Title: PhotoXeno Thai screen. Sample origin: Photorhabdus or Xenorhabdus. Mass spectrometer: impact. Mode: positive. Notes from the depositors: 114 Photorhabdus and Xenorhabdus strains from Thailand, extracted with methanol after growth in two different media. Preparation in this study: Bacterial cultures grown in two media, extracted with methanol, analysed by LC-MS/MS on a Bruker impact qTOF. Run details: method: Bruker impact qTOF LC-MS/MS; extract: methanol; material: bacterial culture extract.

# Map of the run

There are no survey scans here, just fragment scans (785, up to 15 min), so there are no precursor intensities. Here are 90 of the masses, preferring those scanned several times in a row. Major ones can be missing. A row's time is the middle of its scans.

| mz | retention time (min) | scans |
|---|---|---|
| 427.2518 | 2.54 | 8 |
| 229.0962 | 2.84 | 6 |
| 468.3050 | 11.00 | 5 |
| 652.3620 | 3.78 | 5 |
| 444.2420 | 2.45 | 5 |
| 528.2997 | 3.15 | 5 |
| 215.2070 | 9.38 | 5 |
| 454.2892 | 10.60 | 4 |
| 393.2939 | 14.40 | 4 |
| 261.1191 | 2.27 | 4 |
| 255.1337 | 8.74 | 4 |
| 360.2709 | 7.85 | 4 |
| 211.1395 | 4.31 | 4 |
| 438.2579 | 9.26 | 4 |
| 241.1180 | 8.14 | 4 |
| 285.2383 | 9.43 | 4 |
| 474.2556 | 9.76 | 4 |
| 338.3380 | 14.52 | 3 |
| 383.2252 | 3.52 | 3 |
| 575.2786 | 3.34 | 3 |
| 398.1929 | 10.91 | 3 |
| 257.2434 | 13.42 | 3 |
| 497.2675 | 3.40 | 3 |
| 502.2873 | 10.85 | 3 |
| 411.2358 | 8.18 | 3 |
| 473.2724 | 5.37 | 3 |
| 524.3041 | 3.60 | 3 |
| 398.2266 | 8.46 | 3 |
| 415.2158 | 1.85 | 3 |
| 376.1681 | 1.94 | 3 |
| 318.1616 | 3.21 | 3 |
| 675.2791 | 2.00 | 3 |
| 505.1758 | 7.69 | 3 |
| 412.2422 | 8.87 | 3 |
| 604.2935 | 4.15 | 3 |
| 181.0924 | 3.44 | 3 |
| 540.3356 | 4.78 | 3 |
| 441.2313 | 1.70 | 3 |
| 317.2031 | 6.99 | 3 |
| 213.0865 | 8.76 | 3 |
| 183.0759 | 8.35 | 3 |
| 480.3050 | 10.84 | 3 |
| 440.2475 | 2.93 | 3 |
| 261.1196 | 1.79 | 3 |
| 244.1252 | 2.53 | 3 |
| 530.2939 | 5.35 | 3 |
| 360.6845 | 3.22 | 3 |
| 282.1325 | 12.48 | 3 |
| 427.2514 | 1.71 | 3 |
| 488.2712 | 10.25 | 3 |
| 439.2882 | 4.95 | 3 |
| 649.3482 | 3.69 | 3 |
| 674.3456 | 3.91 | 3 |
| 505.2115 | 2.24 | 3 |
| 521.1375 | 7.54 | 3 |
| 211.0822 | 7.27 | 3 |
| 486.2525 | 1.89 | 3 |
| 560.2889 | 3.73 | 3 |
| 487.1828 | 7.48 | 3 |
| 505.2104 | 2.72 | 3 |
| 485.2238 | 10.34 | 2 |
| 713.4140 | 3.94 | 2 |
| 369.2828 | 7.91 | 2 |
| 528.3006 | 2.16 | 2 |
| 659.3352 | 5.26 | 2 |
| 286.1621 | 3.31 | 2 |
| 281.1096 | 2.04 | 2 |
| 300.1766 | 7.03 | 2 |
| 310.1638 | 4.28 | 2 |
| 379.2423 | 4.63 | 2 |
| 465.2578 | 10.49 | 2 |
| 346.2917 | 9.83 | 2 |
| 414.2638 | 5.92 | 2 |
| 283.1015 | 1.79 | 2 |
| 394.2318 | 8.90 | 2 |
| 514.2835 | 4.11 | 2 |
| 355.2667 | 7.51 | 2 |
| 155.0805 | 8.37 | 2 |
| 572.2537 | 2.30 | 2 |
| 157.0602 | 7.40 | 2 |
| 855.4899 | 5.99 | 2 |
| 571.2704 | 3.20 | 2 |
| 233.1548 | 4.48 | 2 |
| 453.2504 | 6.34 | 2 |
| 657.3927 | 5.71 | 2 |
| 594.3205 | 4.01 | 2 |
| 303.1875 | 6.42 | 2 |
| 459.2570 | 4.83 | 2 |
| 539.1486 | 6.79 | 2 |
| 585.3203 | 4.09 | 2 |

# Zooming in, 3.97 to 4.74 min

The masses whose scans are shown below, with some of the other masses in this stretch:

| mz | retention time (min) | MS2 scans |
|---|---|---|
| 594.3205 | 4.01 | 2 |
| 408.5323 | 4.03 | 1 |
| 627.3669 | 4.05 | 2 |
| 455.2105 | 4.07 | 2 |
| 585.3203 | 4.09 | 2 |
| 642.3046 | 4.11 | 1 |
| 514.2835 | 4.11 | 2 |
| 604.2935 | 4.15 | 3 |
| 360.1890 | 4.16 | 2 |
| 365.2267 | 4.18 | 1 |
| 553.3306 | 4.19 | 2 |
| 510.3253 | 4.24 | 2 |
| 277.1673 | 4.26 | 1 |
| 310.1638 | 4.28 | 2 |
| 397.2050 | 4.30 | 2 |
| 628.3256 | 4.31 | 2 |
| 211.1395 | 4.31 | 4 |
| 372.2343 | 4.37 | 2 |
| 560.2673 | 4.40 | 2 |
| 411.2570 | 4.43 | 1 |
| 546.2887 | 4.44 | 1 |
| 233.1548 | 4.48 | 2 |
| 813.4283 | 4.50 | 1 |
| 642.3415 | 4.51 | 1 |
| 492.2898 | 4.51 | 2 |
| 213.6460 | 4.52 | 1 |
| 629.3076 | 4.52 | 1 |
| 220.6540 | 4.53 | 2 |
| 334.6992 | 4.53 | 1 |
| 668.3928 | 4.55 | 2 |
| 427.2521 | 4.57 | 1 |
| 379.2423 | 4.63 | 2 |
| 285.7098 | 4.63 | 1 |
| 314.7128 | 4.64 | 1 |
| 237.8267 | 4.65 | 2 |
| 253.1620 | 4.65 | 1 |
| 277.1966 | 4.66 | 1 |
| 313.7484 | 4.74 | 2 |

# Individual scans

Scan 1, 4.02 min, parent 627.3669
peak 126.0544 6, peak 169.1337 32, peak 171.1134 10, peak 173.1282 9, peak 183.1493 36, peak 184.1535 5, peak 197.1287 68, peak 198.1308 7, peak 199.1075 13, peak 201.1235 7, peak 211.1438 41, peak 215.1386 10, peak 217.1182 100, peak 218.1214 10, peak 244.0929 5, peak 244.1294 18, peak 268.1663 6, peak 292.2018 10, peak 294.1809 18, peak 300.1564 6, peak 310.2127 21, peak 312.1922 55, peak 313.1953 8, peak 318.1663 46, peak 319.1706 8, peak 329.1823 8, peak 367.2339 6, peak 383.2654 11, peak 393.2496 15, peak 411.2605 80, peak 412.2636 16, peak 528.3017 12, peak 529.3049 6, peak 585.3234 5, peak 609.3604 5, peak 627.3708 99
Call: Tentatively CCC(C)C(NC(=O)C1CCCN1C(=O)C(N)C(C)C)C(=O)NC(C(=O)N1CCCC1C(=O)NC(C(=O)O)C(C)O)C(C)O or a related isomer (C29H50N6O9, [M+H]+).
Possible structures for C29H50N6O9 [M+H]+ (probability):
38% CCC(C)C(NC(=O)C1CCCN1C(=O)C(N)C(C)C)C(=O)NC(C(=O)N1CCCC1C(=O)NC(C(=O)O)C(C)O)C(C)O
4% CC(C)CC(NC(=O)C1CCCN1C(=O)C(N)C(C)C)C(=O)NC(C(=O)N1CCCC1C(=O)NC(C(=O)O)C(C)O)C(C)O (in silico)
58% none of these
Annotated peaks:
126.0544: C6H8NO2+
169.1337: C9H17N2O+
171.1134: C8H15N2O2+
173.1282: C8H17N2O2+
183.1493: C10H19N2O+
197.1287: C10H17N2O2+
199.1075: C9H15N2O3+
201.1235: C9H17N2O3+
211.1438: C11H19N2O2+
215.1386: C10H19N2O3+
528.3017: C24H42N5O8+
585.3234: C26H45N6O9+
609.3604: C29H49N6O8+
627.3708: C29H51N6O9+ precursor

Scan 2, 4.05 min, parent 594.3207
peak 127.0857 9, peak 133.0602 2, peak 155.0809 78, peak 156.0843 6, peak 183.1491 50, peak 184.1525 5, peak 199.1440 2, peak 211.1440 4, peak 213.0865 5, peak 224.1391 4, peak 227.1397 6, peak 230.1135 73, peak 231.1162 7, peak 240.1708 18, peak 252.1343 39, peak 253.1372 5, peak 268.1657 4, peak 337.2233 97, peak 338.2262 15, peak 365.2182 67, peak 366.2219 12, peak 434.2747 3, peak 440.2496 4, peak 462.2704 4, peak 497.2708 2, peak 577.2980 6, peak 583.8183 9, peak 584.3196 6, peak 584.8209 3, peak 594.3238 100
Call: Tentatively CCC(C)C(NC(=O)C1CCCN1C(=O)CNC(=O)C1CCCN1)C(=O)N1CCCC1C(=O)NC(CC(N)=O)C(=O)O or a related isomer (C27H43N7O8, [M+H]+).
Annotated peaks:
127.0857: C6H11N2O+
155.0809: C7H11N2O2+
183.1491: C10H19N2O+
211.1440: C11H19N2O2+
224.1391: C11H18N3O2+
577.2980: C27H41N6O8+
594.3238: C27H44N7O8+ precursor

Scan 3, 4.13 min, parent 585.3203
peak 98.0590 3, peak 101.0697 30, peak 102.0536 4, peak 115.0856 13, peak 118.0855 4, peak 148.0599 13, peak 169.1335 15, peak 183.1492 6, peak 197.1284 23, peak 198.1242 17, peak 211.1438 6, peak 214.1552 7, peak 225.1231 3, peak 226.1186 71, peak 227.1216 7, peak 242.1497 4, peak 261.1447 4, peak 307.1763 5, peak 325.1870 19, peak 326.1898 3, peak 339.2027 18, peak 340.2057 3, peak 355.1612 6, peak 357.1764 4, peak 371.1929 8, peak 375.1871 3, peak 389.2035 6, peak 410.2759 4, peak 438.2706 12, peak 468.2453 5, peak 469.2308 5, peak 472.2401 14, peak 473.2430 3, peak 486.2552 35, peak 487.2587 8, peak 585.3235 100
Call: Tentatively CC(C)CC(NC(=O)C(CCC(N)=O)NC(=O)C1CCCN1C(=O)C(N)C(C)C)C(=O)NC(CCC(=O)O)C(=O)O or a related isomer (C26H44N6O9, [M+H]+).
Possible structures for C26H44N6O9 [M+H]+ (probability):
22% CC(C)CC(NC(=O)C(CCC(N)=O)NC(=O)C1CCCN1C(=O)C(N)C(C)C)C(=O)NC(CCC(=O)O)C(=O)O
4% CCC(C)C(NC(=O)C(CCC(N)=O)NC(=O)C1CCCN1C(=O)C(N)C(C)C)C(=O)NC(CCC(=O)O)C(=O)O (in silico)
74% none of these
Annotated peaks:
101.0697: C4H9N2O+
102.0536: C4H8NO2+
115.0856: C5H11N2O+
118.0855: C5H12NO2+
169.1335: C9H17N2O+
183.1492: C10H19N2O+
197.1284: C10H17N2O2+
211.1438: C11H19N2O2+
226.1186: C10H16N3O3+
355.1612: C15H23N4O6+
357.1764: C15H25N4O6+
371.1929: C16H27N4O6+
468.2453: C21H34N5O7+
469.2308: C21H33N4O8+
486.2552: C21H36N5O8+
585.3235: C26H45N6O9+ precursor

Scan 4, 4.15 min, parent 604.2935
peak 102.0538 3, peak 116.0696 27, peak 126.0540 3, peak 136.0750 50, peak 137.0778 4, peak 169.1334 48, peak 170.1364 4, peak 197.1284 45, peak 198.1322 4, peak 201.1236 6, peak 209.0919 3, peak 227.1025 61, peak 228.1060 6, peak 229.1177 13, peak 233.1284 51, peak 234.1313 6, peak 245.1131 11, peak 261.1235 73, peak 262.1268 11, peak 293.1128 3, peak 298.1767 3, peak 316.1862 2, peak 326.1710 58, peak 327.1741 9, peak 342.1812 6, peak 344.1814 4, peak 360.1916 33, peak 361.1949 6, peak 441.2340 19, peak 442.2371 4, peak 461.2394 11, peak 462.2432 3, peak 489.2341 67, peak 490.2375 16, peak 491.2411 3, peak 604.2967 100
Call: [M+H]+ of C29H41N5O9; probably beta-casochemotide-1, CC(C)C(NC(=O)C1CCCN1C(=O)C(N)Cc1ccc(O)cc1)C(=O)NC(CCC(=O)O)C(=O)N1CCCC1C(=O)O or a near isomer. Likely class: Polypeptides.
Annotated peaks:
102.0538: C4H8NO2+
116.0696: C5H10NO2+
136.0750: C8H10NO+
169.1334: C9H17N2O+
197.1284: C10H17N2O2+
201.1236: C9H17N2O3+
209.0919: C10H13N2O3+
227.1025: C10H15N2O4+
229.1177: C10H17N2O4+
489.2341: C24H33N4O7+
604.2967: C29H42N5O9+ precursor

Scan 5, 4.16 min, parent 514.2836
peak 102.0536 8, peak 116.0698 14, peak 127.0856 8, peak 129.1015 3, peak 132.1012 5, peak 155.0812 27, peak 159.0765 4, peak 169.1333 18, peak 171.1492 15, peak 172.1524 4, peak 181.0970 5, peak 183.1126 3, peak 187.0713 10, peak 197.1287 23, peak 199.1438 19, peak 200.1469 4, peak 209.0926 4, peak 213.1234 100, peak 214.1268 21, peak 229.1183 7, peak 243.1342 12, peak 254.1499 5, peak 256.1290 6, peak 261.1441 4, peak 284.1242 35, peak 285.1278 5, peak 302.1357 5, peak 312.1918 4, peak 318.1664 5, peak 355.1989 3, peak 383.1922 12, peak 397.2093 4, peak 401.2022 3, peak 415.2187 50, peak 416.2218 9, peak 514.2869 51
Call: Likely formula C23H39N5O8 ([M+H]+, ion C23H40N5O8+).
Annotated peaks:
102.0536: C4H8NO2+
116.0698: C5H10NO2+
127.0856: C6H11N2O+
132.1012: C6H14NO2+
155.0812: C7H11N2O2+
159.0765: C6H11N2O3+
169.1333: C9H17N2O+
171.1492: C9H19N2O+
181.0970: C9H13N2O2+
187.0713: C7H11N2O4+
197.1287: C10H17N2O2+
199.1438: C10H19N2O2+
213.1234: C10H17N2O3+
284.1242: C12H18N3O5+
302.1357: C12H20N3O6+
415.2187: C18H31N4O7+
514.2869: C23H40N5O8+ precursor

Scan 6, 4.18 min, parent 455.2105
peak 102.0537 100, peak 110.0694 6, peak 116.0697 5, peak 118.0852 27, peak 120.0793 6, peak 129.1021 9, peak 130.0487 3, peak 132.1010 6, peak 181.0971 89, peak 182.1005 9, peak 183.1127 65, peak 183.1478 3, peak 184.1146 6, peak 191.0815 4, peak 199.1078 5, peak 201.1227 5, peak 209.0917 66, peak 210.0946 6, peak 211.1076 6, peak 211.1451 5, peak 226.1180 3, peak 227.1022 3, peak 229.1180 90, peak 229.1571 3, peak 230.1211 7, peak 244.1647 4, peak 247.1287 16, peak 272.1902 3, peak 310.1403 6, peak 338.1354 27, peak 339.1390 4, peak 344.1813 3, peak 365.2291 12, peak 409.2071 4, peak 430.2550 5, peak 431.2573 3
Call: Ion formula C20H31N4O8+; adduct and structure open.
Annotated peaks:
102.0537: C4H8NO2+
110.0694: C5H8N3+
116.0697: C5H10NO2+
118.0852: C5H12NO2+
129.1021: C6H13N2O+
132.1010: C6H14NO2+
181.0971: C9H13N2O2+
183.1127: C9H15N2O2+
199.1078: C9H15N2O3+
201.1227: C9H17N2O3+
209.0917: C10H13N2O3+
211.1076: C10H15N2O3+
229.1180: C10H17N2O4+
409.2071: C19H29N4O6+

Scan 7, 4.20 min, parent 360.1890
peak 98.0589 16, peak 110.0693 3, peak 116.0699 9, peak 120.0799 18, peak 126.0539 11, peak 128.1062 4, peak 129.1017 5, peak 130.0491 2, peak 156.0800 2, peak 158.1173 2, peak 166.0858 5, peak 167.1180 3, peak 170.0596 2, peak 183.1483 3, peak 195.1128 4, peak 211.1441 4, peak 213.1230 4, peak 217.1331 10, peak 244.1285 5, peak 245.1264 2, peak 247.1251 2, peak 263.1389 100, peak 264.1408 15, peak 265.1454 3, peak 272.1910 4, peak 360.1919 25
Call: Tentatively Pro-Pro-Phe, O=C(O)C(Cc1ccccc1)NC(=O)C1CCCN1C(=O)C1CCCN1 or a related isomer (C19H25N3O4, [M+H]+).
Annotated peaks:
98.0589: C5H8NO+
116.0699: C5H10NO2+
126.0539: C6H8NO2+
129.1017: C6H13N2O+
166.0858: C9H12NO2+
211.1441: C11H19N2O2+
213.1230: C10H17N2O3+
217.1331: C13H17N2O+
244.1285: C10H18N3O4+
263.1389: C14H19N2O3+
360.1919: C19H26N3O4+ precursor

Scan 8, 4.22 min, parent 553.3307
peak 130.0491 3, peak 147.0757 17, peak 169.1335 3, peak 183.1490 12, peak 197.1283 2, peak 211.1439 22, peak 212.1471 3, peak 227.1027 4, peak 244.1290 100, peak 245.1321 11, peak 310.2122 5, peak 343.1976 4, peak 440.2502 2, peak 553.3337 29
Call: Tentatively CC(C)CC(N)C(=O)N1CCCC1C(=O)NC(C(=O)N1CCCC1C(=O)NC(CCC(N)=O)C(=O)O)C(C)C or a related isomer (C26H44N6O7, [M+H]+).
Annotated peaks:
147.0757: C5H11N2O3+
183.1490: C10H19N2O+
211.1439: C11H19N2O2+
553.3337: C26H45N6O7+ precursor

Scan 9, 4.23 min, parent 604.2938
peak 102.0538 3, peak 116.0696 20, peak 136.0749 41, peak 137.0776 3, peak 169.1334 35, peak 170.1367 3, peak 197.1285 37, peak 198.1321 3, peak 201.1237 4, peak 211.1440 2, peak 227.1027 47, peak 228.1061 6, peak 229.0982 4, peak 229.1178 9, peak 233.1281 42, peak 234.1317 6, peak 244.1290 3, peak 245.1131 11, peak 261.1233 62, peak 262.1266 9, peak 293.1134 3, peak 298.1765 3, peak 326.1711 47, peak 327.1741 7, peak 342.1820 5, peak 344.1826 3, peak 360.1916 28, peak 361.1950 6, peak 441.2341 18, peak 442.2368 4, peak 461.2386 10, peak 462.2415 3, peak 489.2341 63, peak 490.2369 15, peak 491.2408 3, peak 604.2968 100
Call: [M+H]+ of C29H41N5O9; probably beta-casochemotide-1, CC(C)C(NC(=O)C1CCCN1C(=O)C(N)Cc1ccc(O)cc1)C(=O)NC(CCC(=O)O)C(=O)N1CCCC1C(=O)O or a near isomer.
Annotated peaks:
102.0538: C4H8NO2+
116.0696: C5H10NO2+
136.0749: C8H10NO+
169.1334: C9H17N2O+
197.1285: C10H17N2O2+
201.1237: C9H17N2O3+
229.1178: C10H17N2O4+
233.1281: C13H17N2O2+
489.2341: C24H33N4O7+
604.2968: C29H42N5O9+ precursor

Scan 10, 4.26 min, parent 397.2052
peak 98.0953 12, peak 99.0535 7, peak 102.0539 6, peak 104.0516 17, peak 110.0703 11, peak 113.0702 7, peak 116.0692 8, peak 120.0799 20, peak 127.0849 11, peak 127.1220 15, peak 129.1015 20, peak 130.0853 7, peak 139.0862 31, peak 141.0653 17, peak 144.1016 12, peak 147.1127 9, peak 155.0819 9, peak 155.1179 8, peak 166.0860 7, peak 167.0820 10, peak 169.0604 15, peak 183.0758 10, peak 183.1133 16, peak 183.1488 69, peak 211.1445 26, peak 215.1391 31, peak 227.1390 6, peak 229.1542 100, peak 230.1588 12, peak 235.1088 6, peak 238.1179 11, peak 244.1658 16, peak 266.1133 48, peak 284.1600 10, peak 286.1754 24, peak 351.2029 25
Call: Likely formula C18H28N4O6 ([M+H]+, ion C18H29N4O6+).
Annotated peaks:
98.0953: C6H12N+
99.0535: C4H7N2O+
102.0539: C4H8NO2+
110.0703: C5H8N3+
113.0702: C5H9N2O+
116.0692: C5H10NO2+
127.0849: C6H11N2O+
127.1220: C7H15N2+
129.1015: C6H13N2O+
130.0853: C6H12NO2+
139.0862: C7H11N2O+
141.0653: C6H9N2O2+
144.1016: C7H14NO2+
147.1127: C6H15N2O2+
155.0819: C7H11N2O2+
155.1179: C8H15N2O+
166.0860: C9H12NO2+
167.0820: C8H11N2O2+
169.0604: C7H9N2O3+
183.0758: C8H11N2O3+
183.1133: C9H15N2O2+
183.1488: C10H19N2O+
215.1391: C10H19N2O3+
229.1542: C11H21N2O3+
238.1179: C11H16N3O3+
284.1600: C13H22N3O4+
286.1754: C13H24N3O4+
351.2029: C17H27N4O4+

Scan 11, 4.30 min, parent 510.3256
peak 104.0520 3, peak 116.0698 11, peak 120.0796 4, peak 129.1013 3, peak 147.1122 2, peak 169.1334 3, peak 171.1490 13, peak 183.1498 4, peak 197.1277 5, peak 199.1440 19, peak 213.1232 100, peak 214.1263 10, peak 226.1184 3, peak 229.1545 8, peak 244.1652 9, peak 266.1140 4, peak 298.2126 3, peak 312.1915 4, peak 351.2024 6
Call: [M+H]+ of C25H43N5O6; probably CC(C)C(N)C(=O)NC(C(=O)NC(C(=O)N1CCCC1C(=O)N1CCCC1C(=O)O)C(C)C)C(C)C or a near isomer.
Annotated peaks:
116.0698: C5H10NO2+
171.1490: C9H19N2O+
197.1277: C10H17N2O2+
199.1440: C10H19N2O2+
213.1232: C10H17N2O3+
229.1545: C11H21N2O3+
244.1652: C11H22N3O3+
312.1915: C15H26N3O4+

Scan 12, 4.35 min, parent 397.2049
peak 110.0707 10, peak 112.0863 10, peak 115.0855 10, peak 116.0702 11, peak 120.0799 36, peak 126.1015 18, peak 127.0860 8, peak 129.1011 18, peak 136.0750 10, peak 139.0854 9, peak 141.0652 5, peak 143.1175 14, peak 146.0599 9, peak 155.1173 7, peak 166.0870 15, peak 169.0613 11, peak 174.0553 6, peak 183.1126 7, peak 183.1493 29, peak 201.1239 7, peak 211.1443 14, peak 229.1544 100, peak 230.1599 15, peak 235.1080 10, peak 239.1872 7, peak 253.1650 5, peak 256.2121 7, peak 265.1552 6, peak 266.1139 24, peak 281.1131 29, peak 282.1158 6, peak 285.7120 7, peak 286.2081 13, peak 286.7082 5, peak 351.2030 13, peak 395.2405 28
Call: Likely formula C18H28N4O6 ([M+H]+, ion C18H29N4O6+).
Annotated peaks:
110.0707: C5H8N3+
112.0863: C5H10N3+
115.0855: C5H11N2O+
116.0702: C5H10NO2+
126.1015: C6H12N3+
127.0860: C6H11N2O+
129.1011: C6H13N2O+
136.0750: C8H10NO+
139.0854: C7H11N2O+
141.0652: C6H9N2O2+
143.1175: C7H15N2O+
146.0599: C9H8NO+
155.1173: C8H15N2O+
166.0870: C9H12NO2+
169.0613: C7H9N2O3+
174.0553: C10H8NO2+
183.1126: C9H15N2O2+
183.1493: C10H19N2O+
211.1443: C11H19N2O2+
229.1544: C11H21N2O3+
239.1872: C12H23N4O+
265.1552: C14H21N2O3+
281.1131: C13H17N2O5+
351.2030: C17H27N4O4+

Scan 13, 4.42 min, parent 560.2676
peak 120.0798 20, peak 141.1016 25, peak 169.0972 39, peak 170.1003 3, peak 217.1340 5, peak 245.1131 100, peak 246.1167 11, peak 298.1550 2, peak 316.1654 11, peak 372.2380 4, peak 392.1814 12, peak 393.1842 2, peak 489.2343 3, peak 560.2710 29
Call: [M+H]+ of C27H37N5O8; probably CC(N)C(=O)N1CCCC1C(=O)NC(Cc1ccccc1)C(=O)N1CCCC1C(=O)NC(CCC(=O)O)C(=O)O or a near isomer.
Annotated peaks:
141.1016: C7H13N2O+
169.0972: C8H13N2O2+
217.1340: C13H17N2O+
560.2710: C27H38N5O8+ precursor

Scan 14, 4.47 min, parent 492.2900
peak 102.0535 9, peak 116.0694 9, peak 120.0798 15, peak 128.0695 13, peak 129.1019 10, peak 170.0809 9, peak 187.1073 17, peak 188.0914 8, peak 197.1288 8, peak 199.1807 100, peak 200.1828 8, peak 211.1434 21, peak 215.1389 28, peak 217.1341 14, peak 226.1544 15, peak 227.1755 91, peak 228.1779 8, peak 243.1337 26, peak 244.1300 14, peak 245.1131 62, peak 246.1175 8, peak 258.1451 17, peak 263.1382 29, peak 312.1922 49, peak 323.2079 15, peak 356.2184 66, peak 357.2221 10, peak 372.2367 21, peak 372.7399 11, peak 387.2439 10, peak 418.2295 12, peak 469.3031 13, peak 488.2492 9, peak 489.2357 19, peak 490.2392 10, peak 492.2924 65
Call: Fragments with one fitting formula: 116.0694 C5H10NO2+, 102.0535 C4H8NO2+.

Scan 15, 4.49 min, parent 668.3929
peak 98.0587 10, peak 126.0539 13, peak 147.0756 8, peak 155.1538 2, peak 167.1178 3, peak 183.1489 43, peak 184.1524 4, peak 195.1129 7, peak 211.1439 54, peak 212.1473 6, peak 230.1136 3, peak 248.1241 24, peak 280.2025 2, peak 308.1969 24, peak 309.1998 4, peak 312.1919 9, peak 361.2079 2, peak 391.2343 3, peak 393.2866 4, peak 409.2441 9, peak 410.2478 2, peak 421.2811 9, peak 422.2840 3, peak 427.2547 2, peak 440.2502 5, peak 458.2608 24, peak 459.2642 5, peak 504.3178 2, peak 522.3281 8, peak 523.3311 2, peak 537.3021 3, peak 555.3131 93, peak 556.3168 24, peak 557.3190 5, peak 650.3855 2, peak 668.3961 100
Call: Tentatively CCC(C)C(N)C(=O)N1CCCC1C(=O)N1CCCC1C(=O)NC(CC(C)C)C(=O)NC(C(=O)NC(CCC(N)=O)C(=O)O)C(C)O or a related isomer (C31H53N7O9, [M+H]+). Likely class: Polypeptides.
Possible structures for C31H53N7O9 [M+H]+ (probability):
24% CCC(C)C(N)C(=O)N1CCCC1C(=O)N1CCCC1C(=O)NC(CC(C)C)C(=O)NC(C(=O)NC(CCC(N)=O)C(=O)O)C(C)O
76% none of these
Annotated peaks:
98.0587: C5H8NO+
126.0539: C6H8NO2+
147.0756: C5H11N2O3+
183.1489: C10H19N2O+
195.1129: C10H15N2O2+
211.1439: C11H19N2O2+
440.2502: C20H34N5O6+
522.3281: C26H44N5O6+
668.3961: C31H54N7O9+ precursor

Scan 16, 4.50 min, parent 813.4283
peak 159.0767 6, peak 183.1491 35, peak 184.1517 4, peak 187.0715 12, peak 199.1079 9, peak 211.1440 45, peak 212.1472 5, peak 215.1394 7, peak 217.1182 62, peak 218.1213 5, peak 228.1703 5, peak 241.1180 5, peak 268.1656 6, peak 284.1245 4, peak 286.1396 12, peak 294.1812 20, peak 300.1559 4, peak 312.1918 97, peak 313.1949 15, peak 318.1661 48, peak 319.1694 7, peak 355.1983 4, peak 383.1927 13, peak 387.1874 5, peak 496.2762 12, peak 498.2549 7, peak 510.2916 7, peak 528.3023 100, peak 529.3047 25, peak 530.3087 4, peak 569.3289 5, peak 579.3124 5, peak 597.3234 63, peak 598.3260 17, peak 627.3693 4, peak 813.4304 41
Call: Likely formula C36H60N8O13 ([M+H]+, ion C36H61N8O13+). A better scan would help confirm this.
Annotated peaks:
159.0767: C6H11N2O3+
183.1491: C10H19N2O+
199.1079: C9H15N2O3+
211.1440: C11H19N2O2+
228.1703: C11H22N3O2+
813.4304: C36H61N8O13+ precursor

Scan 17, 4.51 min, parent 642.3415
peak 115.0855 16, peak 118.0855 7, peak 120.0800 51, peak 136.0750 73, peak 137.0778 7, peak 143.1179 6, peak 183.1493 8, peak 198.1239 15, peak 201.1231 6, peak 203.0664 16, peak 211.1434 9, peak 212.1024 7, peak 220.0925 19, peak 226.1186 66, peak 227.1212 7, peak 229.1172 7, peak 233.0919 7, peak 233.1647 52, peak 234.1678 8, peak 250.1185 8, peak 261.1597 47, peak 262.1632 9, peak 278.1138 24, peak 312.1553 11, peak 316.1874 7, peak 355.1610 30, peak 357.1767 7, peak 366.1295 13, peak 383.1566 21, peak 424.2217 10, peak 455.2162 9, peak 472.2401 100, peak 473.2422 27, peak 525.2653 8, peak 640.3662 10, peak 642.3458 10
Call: Likely formula C28H47N7O10 ([M+H]+, ion C28H48N7O10+). A better scan would help confirm this.
Annotated peaks:
115.0855: C5H11N2O+
118.0855: C5H12NO2+
136.0750: C8H10NO+
143.1179: C7H15N2O+
183.1493: C10H19N2O+
201.1231: C9H17N2O3+
211.1434: C11H19N2O2+
212.1024: C9H14N3O3+
233.0919: C12H13N2O3+
233.1647: C14H21N2O+
366.1295: C16H20N3O7+
383.1566: C16H23N4O7+
642.3458: C28H48N7O10+ precursor

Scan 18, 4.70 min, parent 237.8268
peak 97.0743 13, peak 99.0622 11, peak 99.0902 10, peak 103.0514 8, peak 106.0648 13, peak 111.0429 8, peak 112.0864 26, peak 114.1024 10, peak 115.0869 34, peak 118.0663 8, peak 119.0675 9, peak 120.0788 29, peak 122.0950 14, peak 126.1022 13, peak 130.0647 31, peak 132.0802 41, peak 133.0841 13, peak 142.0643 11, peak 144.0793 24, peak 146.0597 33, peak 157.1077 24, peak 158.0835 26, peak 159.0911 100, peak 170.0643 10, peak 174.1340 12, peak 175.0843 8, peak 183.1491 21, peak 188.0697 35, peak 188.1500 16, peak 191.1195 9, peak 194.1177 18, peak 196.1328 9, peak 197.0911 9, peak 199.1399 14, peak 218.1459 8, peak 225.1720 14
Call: No annotation.

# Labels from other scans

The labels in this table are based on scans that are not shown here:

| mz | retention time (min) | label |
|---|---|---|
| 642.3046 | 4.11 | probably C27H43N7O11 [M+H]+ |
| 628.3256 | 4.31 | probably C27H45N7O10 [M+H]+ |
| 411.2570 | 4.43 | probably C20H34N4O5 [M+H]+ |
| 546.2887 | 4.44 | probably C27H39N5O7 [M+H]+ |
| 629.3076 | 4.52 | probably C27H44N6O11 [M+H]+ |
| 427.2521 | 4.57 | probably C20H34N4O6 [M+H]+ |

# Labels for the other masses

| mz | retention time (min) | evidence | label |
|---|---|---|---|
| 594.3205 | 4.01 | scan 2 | tentatively CCC(C)C(NC(=O)C1CCCN1C(=O)CNC(=O)C1CCCN1)C(=O)N1CCCC1C(=O)NC(CC(N)=O)C(=O)O or an isomer, C27H43N7O8 [M+H]+ |
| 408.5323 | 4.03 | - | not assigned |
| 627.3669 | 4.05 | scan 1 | tentatively CCC(C)C(NC(=O)C1CCCN1C(=O)C(N)C(C)C)C(=O)NC(C(=O)N1CCCC1C(=O)NC(C(=O)O)C(C)O)C(C)O or an isomer, C29H50N6O9 [M+H]+ |
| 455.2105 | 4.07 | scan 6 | C20H31N4O8+ |
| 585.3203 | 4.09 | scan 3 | tentatively CC(C)CC(NC(=O)C(CCC(N)=O)NC(=O)C1CCCN1C(=O)C(N)C(C)C)C(=O)NC(CCC(=O)O)C(=O)O or an isomer, C26H44N6O9 [M+H]+ |
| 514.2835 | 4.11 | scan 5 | probably C23H39N5O8 [M+H]+ |
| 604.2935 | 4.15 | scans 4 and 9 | likely beta-casochemotide-1 or an isomer, C29H41N5O9 [M+H]+ |
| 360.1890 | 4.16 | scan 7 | tentatively Pro-Pro-Phe or an isomer, C19H25N3O4 [M+H]+ |
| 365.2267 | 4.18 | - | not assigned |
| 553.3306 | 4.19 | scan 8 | tentatively CC(C)CC(N)C(=O)N1CCCC1C(=O)NC(C(=O)N1CCCC1C(=O)NC(CCC(N)=O)C(=O)O)C(C)C or an isomer, C26H44N6O7 [M+H]+ |
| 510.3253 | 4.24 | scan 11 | likely CC(C)C(N)C(=O)NC(C(=O)NC(C(=O)N1CCCC1C(=O)N1CCCC1C(=O)O)C(C)C)C(C)C or an isomer, C25H43N5O6 [M+H]+ |
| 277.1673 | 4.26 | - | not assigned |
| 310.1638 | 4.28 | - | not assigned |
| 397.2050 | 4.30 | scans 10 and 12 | probably C18H28N4O6 [M+H]+ |
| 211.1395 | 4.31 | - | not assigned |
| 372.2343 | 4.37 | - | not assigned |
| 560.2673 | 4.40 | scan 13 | likely CC(N)C(=O)N1CCCC1C(=O)NC(Cc1ccccc1)C(=O)N1CCCC1C(=O)NC(CCC(=O)O)C(=O)O or an isomer, C27H37N5O8 [M+H]+ |
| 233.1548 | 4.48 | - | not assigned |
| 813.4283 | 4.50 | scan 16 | probably C36H60N8O13 [M+H]+ |
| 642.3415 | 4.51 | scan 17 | probably C28H47N7O10 [M+H]+ |
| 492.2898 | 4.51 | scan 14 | not assigned |
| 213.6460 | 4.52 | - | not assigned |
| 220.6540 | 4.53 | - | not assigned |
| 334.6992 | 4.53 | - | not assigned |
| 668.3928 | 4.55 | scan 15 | tentatively CCC(C)C(N)C(=O)N1CCCC1C(=O)N1CCCC1C(=O)NC(CC(C)C)C(=O)NC(C(=O)NC(CCC(N)=O)C(=O)O)C(C)O or an isomer, C31H53N7O9 [M+H]+ |
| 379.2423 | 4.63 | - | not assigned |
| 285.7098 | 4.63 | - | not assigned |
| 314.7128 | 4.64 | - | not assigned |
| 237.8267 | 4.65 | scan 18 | not assigned |
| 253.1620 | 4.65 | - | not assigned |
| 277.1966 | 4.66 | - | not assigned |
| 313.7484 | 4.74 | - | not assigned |